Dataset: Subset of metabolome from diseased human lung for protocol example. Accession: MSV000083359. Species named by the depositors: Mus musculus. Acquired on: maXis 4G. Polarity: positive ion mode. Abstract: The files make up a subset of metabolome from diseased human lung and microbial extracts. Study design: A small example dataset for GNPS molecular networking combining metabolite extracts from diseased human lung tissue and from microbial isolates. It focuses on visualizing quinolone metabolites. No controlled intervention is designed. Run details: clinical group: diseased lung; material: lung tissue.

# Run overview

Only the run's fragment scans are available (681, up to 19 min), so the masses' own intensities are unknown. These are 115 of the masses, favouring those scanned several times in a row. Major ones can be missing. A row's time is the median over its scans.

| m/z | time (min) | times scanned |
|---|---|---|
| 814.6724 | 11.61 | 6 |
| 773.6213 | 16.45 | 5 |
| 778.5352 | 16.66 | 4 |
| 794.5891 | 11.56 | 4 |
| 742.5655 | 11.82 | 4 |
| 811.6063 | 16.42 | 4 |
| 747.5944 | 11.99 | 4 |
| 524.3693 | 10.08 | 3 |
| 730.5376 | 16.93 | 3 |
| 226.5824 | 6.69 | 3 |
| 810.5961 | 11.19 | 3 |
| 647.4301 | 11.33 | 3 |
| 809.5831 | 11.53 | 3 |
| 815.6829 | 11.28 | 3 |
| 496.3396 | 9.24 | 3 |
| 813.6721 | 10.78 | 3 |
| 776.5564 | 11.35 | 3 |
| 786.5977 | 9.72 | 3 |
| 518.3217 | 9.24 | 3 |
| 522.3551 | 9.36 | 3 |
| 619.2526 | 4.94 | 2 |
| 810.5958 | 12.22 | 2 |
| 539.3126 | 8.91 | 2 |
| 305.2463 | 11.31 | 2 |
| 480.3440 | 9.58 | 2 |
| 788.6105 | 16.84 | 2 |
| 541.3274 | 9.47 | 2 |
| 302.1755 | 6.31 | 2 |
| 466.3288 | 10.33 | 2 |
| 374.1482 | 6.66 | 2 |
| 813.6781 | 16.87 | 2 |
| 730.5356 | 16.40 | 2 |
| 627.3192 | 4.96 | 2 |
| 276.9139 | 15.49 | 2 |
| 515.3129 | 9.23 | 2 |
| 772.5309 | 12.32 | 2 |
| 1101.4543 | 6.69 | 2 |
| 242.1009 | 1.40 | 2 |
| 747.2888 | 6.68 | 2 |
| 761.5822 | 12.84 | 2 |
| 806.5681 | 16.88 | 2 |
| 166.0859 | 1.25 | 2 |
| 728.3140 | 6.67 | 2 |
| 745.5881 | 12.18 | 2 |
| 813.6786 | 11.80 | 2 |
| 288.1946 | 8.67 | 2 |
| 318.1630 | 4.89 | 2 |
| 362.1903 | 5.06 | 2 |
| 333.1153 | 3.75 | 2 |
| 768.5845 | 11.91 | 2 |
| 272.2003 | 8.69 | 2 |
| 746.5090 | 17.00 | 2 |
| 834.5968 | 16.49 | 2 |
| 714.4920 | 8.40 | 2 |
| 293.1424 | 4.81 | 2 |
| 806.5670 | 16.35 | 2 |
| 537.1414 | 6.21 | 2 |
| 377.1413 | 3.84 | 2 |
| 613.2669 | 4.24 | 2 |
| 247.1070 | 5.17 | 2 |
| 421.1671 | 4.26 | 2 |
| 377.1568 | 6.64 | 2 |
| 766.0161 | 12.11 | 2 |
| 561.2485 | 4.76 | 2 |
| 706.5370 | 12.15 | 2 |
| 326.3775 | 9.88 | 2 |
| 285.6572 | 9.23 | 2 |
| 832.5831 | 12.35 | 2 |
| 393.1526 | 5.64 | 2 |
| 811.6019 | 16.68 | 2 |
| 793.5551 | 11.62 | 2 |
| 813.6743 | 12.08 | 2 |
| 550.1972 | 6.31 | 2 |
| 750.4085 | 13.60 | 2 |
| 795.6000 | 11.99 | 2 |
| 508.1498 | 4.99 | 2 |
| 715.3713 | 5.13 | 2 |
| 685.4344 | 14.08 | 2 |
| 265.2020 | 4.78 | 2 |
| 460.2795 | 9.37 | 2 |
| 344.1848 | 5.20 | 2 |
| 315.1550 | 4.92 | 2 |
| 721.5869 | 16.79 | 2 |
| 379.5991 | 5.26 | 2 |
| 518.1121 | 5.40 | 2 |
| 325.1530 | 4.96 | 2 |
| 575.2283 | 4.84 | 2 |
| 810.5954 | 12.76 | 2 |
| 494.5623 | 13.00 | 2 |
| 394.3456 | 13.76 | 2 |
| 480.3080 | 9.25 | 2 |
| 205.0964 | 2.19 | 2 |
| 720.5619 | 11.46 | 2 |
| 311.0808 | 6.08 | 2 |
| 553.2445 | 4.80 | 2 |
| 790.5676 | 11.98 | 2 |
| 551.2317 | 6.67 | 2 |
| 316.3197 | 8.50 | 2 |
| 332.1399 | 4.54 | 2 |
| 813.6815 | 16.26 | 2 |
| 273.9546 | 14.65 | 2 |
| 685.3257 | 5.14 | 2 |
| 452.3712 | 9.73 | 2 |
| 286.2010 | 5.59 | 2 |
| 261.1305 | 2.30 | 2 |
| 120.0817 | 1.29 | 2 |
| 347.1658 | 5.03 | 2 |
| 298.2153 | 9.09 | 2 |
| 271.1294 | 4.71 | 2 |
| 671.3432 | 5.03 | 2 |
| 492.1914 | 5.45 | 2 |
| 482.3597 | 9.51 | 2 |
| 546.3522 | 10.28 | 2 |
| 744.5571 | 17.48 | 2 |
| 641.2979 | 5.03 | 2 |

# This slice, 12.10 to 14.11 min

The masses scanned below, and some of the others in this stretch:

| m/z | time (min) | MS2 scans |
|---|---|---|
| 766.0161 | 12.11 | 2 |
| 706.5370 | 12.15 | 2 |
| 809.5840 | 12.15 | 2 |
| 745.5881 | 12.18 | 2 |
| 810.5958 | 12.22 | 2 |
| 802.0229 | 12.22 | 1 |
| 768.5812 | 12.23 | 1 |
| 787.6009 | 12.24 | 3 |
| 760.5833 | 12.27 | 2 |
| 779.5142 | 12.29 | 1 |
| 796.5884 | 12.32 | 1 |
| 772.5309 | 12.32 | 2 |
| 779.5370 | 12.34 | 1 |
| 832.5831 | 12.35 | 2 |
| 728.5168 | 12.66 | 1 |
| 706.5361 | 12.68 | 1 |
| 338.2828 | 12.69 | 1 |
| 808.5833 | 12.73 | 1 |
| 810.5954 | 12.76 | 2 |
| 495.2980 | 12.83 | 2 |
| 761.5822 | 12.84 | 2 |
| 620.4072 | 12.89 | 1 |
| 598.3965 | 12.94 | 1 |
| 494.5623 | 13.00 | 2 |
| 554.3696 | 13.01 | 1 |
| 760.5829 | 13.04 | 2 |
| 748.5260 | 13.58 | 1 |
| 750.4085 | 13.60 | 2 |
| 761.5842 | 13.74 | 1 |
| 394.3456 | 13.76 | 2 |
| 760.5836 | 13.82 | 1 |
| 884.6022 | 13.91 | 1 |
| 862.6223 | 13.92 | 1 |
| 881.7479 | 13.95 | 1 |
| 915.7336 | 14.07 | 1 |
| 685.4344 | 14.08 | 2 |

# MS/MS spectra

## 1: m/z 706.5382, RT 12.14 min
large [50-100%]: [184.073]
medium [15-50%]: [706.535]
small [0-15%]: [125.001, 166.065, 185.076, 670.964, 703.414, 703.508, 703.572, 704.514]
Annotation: phosphatidylcholine; PC 30:0; C38H76NO8P; [M+H]+.
Peak assignments:
  706.535 precursor
  125.001 C2H6O4P+

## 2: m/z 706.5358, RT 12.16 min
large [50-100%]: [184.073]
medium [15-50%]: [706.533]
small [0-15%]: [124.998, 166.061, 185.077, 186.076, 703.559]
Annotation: phosphatidylcholine; PC 30:0; C38H76NO8P; [M+H]+.
Peak assignments:
  706.533 precursor
  124.998 C2H6O4P+

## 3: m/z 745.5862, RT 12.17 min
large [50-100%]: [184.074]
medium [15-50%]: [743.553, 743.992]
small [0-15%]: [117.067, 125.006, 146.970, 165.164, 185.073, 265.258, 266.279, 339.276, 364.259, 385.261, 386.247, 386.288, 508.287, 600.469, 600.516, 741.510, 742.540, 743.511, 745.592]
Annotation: A weak lead: SM 36:2;O3, C41H81N2O7P, [M+H]+. (p = 0.52).
Peak assignments:
  745.592 precursor
  165.164 C12H21+
  117.067 C4H9N2O2+

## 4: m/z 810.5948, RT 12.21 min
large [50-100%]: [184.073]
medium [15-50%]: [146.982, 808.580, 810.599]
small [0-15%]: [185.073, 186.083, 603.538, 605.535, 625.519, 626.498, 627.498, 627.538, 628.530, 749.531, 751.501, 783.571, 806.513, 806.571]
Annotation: C46H85NO8P+; most likely C46H84NO8P as [M+H]+. No structure assigned. (p = 0.90) Class: Glycerophospholipids.

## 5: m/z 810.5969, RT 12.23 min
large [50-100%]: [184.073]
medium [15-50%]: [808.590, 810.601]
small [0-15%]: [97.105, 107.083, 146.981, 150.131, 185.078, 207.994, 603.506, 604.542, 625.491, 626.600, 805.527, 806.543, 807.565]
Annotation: C46H85NO8P+; most likely C46H84NO8P as [M+H]+. No structure assigned. (p = 0.93) Class: Glycerophospholipids.

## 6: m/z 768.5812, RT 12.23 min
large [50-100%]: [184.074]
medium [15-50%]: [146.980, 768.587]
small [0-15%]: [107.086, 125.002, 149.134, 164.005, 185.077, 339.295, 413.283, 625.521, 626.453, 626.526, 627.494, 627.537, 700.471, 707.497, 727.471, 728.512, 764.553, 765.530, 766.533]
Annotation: Best ion formula, uncertain: C44H83NO7P+. (p = 0.59).
Peak assignments:
  768.587 precursor
  627.537 C41H71O4+
  626.526 C37H73NO4P+
  626.453 C35H65NO6P+
  107.086 C8H11+

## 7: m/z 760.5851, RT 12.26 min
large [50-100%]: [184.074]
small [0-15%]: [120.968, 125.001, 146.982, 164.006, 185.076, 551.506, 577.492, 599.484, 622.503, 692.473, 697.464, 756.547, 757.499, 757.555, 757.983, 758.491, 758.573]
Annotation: Likely the lipid PC 34:1 (C42H82NO8P, [M+H]+). (p = 0.80).
Peak assignments:
  125.001 C2H6O4P+
  120.968 C2H2O4P+

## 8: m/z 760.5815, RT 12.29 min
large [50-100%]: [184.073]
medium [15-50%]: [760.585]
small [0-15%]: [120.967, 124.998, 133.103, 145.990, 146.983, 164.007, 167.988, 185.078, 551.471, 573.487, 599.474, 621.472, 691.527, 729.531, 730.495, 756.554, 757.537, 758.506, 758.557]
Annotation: Likely the lipid PC 34:1 (C42H82NO8P, [M+H]+). (p = 0.80).
Peak assignments:
  760.585 precursor
  146.983 C4H4O4P+
  124.998 C2H6O4P+
  120.967 C2H2O4P+

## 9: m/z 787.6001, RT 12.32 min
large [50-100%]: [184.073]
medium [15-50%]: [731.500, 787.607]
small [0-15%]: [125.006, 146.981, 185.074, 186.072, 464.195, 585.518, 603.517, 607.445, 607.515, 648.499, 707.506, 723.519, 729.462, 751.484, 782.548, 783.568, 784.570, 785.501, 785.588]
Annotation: Best ion formula, uncertain: C43H84N2O8P+.
Peak assignments:
  648.499 C35H71NO7P+

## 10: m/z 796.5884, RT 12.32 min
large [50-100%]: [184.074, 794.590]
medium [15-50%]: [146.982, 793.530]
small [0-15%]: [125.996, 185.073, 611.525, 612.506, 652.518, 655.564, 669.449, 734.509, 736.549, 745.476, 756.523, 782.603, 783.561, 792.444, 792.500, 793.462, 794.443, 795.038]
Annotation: Best ion formula, uncertain: C45H83NO8P+. (p = 0.76). Class: Glycerophospholipids.
Peak assignments:
  734.509 C42H73NO7P+
  669.449 C37H66O8P+
  655.564 C43H75O4+
  146.982 C4H4O4P+
  125.996 CH5NO4P+

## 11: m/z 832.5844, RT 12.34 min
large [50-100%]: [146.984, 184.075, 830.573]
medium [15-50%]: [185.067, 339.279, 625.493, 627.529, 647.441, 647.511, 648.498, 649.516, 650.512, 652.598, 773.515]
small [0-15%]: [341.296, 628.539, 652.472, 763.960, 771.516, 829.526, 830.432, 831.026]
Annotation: C48H83NO8P+; most likely C48H82NO8P as [M+H]+. No structure assigned. (p = 0.76). Class: Glycerophospholipids.
Peak assignments:
  773.515 C45H74O8P+
  647.441 C38H64O6P+
  625.493 C37H70O5P+
  146.984 C4H4O4P+

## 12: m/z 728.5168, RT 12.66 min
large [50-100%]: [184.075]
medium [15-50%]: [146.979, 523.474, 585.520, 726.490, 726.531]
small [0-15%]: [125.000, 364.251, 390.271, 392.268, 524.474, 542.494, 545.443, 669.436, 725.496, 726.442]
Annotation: Best ion formula, uncertain: C38H76NNaO8P+. (p = 0.87). Class: Glycerophospholipids.
Peak assignments:
  390.271 C18H42NNaO4P+
  364.251 C21H34NO4+

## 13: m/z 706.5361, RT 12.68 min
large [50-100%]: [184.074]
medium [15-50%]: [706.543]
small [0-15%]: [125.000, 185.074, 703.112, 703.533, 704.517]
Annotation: Level 3: PC 30:0 | C38H76NO8P | [M+H]+.
Peak assignments:
  706.543 precursor
  125.000 C2H6O4P+

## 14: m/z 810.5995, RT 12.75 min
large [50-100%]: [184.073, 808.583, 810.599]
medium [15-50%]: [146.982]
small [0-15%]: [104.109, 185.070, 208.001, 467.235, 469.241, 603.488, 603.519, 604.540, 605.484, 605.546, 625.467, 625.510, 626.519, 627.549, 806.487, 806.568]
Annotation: C46H85NO8P+; most likely C46H84NO8P as [M+H]+. No structure assigned. (p = 0.89). Class: Glycerophospholipids.
Peak assignments:
  810.599 precursor
  604.540 C35H75NO4P+
  104.109 C5H14NO+

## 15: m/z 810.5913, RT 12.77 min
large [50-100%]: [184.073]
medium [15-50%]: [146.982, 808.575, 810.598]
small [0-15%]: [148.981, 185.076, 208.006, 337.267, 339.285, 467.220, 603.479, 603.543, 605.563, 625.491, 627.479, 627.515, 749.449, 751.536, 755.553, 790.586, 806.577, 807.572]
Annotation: C46H85NO8P+; most likely C46H84NO8P as [M+H]+. No structure assigned. (p = 0.86). Class: Glycerophospholipids. A better scan would help confirm this.
Peak assignments:
  810.598 precursor
  625.491 C37H70O5P+
  146.982 C4H4O4P+

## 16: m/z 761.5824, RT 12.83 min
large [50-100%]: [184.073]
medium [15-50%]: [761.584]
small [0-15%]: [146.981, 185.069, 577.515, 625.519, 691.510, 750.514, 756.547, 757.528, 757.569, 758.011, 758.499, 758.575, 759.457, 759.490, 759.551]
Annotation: Best ion formula, uncertain: C42H83NO8P+. The selected precursor is its M+1 isotope peak. (p = 0.54)

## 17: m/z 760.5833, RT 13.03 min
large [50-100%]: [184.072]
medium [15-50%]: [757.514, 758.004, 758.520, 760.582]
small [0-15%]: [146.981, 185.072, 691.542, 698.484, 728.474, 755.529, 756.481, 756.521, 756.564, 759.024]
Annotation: [M+H]+ of PC 34:1, C42H82NO8P. (p = 0.92)

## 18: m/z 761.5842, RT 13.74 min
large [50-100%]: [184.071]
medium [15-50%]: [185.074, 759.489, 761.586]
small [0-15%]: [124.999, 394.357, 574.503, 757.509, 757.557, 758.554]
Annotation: Best ion formula, uncertain: C42H83NO8P+. The selected precursor is its M+1 isotope peak. (p = 0.64)

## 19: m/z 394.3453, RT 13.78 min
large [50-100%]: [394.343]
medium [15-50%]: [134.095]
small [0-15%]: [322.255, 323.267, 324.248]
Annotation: [M+H]+ of C28H43N, probably DODPA, CC(C)(C)CC(C)(C)c1ccc(Nc2ccc(C(C)(C)CC(C)(C)C)cc2)cc1. (p = 0.77). Class: Benzene and substituted derivatives.
Ranked candidates for C28H43N [M+H]+:
  DODPA, CC(C)(C)CC(C)(C)c1ccc(Nc2ccc(C(C)(C)CC(C)(C)C)cc2)cc1: 0.77
  something else: 0.23
Peak assignments:
  394.343 precursor
  322.255 C23H32N+ (piece *C(C)(C)c1ccc(Nc2ccc(C(C)(C)CC(C)(C)C)cc2)cc1)
  134.095 C9H12N+

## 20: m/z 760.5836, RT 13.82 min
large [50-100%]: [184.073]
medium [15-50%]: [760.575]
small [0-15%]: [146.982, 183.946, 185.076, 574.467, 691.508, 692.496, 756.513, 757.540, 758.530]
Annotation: C42H83NO8P+; most likely C42H82NO8P as [M+H]+. No structure assigned. (p = 0.93) Class: Glycerophospholipids.

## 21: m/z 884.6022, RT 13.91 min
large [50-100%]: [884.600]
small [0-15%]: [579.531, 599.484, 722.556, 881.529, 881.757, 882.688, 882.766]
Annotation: Ion formula C46H87NNaO13+; adduct and structure open. This ion alone may not settle the call.

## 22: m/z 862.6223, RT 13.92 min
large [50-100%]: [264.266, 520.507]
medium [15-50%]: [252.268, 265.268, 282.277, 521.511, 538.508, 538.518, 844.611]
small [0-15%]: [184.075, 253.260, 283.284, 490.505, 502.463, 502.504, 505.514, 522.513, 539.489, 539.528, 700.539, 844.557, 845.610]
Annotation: Level 3: C46H87NO13 | [M+H]+ | Hex2Cer 18:1;O2/16:0 or isomer. Belongs to dihexosylceramide.
Peak assignments:
  538.518 C34H68NO3+
  520.507 C34H66NO2+
  502.504 C34H64NO+
  282.277 C18H36NO+
  264.266 C18H34N+
  252.268 C17H34N+

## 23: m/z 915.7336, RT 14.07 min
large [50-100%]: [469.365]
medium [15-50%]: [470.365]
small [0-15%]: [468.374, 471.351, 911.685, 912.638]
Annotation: Best ion formula, uncertain: C58H100NaO6+. (p = 0.76).
Peak assignments:
  471.351 C30H47O4+

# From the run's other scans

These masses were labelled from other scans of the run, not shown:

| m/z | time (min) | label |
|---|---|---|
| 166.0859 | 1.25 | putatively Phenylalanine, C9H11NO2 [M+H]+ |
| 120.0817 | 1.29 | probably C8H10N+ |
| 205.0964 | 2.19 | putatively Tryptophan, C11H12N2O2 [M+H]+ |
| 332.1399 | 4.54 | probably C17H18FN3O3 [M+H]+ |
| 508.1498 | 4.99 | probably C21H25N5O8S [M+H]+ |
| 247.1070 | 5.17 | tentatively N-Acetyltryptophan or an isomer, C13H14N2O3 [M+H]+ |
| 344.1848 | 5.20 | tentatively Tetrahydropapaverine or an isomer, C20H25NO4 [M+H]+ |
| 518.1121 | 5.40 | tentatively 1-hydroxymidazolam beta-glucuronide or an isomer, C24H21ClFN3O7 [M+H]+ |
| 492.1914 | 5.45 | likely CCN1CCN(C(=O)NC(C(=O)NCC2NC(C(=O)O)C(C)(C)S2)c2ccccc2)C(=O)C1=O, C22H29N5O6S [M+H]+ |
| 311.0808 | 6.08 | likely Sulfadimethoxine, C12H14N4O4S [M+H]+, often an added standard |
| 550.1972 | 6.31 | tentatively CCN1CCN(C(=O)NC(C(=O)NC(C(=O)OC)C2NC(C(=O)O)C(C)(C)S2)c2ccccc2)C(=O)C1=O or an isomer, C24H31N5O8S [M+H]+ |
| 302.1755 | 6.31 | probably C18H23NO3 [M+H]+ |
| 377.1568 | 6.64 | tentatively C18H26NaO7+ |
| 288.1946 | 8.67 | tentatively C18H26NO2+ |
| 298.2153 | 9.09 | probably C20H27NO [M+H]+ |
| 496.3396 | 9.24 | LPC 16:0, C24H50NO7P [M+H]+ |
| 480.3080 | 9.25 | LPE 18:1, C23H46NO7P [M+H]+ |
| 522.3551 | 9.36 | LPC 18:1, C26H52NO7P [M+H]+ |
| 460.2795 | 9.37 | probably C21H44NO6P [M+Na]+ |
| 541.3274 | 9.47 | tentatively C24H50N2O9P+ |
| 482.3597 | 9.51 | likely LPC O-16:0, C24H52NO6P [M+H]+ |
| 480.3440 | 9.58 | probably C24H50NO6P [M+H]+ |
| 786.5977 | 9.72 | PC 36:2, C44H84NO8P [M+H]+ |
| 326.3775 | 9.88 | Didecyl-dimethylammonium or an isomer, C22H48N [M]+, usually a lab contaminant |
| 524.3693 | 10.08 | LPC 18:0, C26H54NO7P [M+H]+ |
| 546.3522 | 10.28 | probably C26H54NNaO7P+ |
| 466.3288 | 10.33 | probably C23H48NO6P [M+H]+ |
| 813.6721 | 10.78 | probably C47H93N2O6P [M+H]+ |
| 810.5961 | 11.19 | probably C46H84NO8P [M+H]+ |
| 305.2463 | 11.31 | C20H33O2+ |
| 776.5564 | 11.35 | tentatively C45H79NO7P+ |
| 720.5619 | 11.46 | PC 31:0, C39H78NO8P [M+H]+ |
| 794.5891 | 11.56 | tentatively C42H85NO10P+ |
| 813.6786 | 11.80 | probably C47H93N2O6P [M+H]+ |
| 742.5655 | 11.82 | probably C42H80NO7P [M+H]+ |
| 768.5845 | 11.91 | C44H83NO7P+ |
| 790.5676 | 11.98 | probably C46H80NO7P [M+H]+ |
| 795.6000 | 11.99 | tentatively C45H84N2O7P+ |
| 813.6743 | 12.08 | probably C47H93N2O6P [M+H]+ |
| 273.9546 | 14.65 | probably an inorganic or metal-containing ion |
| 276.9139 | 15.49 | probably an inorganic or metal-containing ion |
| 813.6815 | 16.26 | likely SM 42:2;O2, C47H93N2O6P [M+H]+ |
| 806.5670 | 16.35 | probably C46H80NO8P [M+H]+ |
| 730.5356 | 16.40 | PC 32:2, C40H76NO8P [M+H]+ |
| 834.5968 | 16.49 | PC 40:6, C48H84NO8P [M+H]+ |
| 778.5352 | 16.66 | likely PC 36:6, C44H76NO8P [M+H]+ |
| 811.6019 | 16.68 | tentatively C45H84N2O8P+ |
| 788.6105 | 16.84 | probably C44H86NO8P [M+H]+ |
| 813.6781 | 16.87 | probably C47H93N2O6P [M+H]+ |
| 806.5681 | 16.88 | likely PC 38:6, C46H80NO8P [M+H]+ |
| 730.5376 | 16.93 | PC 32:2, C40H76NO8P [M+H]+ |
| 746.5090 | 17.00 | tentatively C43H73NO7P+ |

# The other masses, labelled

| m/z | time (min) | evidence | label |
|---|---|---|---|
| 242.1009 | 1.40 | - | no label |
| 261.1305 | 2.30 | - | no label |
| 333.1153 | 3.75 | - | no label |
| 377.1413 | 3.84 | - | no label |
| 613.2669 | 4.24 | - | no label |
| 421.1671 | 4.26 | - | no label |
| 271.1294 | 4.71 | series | probably a PEG-type polymer or detergent, in a series 44.026 Da apart in neutral mass |
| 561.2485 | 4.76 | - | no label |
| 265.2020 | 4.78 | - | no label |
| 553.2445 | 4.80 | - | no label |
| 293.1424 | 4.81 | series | probably a PEG-type polymer or detergent, in a series 44.026 Da apart in neutral mass |
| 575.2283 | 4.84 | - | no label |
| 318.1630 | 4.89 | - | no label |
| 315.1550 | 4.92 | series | probably a PEG-type polymer or detergent, in a series 44.026 Da apart in neutral mass |
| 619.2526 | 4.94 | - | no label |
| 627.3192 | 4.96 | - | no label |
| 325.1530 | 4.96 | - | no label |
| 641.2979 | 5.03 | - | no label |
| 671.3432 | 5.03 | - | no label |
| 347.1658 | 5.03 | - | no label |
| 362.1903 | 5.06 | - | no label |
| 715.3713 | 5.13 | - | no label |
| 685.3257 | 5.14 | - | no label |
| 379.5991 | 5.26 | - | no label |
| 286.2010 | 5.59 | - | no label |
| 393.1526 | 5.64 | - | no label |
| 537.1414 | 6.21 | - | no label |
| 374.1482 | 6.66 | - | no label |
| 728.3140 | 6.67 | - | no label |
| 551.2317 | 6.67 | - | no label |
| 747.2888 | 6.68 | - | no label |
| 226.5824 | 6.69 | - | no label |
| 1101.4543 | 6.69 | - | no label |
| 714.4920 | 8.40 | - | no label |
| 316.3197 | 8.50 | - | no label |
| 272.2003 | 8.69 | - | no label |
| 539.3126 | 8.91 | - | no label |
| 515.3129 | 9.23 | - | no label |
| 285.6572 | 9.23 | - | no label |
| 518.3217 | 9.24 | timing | probably [M+Na]+ of the molecule that gives 496.3396 (LPC 16:0) |
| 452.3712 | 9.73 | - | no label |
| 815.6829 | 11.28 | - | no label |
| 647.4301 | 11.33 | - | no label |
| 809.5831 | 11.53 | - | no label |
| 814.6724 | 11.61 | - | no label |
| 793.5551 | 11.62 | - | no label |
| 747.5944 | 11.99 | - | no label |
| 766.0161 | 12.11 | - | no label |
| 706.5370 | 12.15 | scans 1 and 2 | PC 30:0, C38H76NO8P [M+H]+ |
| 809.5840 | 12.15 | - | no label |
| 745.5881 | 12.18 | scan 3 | tentatively SM 36:2;O3, C41H81N2O7P [M+H]+ |
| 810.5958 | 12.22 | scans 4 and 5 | probably C46H84NO8P [M+H]+ |
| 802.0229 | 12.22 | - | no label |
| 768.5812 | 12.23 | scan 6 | tentatively C44H83NO7P+ |
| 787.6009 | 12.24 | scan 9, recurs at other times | tentatively C43H84N2O8P+ (perhaps background, or a peak's tail) |
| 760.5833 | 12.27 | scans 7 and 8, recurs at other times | likely PC 34:1, C42H82NO8P [M+H]+ (perhaps background, or a peak's tail) |
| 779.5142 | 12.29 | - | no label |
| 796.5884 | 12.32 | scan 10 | tentatively C45H83NO8P+ |
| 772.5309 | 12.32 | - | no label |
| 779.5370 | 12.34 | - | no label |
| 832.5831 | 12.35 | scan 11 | probably C48H82NO8P [M+H]+ |
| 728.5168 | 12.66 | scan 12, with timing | probably [M+Na]+ of the molecule that gives 706.5361 (PC 30:0) |
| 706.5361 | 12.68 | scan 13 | PC 30:0, C38H76NO8P [M+H]+ |
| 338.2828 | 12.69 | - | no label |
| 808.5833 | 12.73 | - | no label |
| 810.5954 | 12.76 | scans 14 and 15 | probably C46H84NO8P [M+H]+ |
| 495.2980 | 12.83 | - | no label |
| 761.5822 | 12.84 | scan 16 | perhaps an isotope peak of C42H83NO8P+ |
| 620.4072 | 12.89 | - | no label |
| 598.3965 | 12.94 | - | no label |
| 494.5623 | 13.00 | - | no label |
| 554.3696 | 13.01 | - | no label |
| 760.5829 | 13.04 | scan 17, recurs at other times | PC 34:1, C42H82NO8P [M+H]+ (perhaps background, or a peak's tail) |
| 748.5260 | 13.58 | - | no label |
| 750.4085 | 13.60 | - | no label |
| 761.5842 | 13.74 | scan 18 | perhaps an isotope peak of C42H83NO8P+ |
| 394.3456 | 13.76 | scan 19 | likely DODPA, C28H43N [M+H]+, usually a lab contaminant |
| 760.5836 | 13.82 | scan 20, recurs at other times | probably C42H82NO8P [M+H]+ (perhaps background, or a peak's tail) |
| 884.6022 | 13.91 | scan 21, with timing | probably [M+Na]+ of the molecule that gives 862.6223 (tentatively Hex2Cer 18:1;O2/16:0 or an isomer) |
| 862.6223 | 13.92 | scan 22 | tentatively Hex2Cer 18:1;O2/16:0 or an isomer, C46H87NO13 [M+H]+ |
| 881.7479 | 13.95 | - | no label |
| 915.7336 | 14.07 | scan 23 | tentatively C58H100NaO6+ |
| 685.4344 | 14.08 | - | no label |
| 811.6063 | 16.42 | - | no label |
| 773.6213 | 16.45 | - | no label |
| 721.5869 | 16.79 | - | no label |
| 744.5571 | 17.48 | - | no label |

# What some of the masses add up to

- At 9.24 min, 2 masses probably come from one molecule, LPC 16:0 (C24H50NO7P): 496.3396 [M+H]+ and 518.3217 [M+Na]+.
- At 12.68 min, 2 masses probably come from one molecule, PC 30:0 (C38H76NO8P): 706.5361 [M+H]+ and 728.5168 [M+Na]+.
- At 13.92 min, 2 masses probably come from one molecule, tentatively Hex2Cer 18:1;O2/16:0 or an isomer (C46H87NO13): 862.6223 [M+H]+ and 884.6022 [M+Na]+.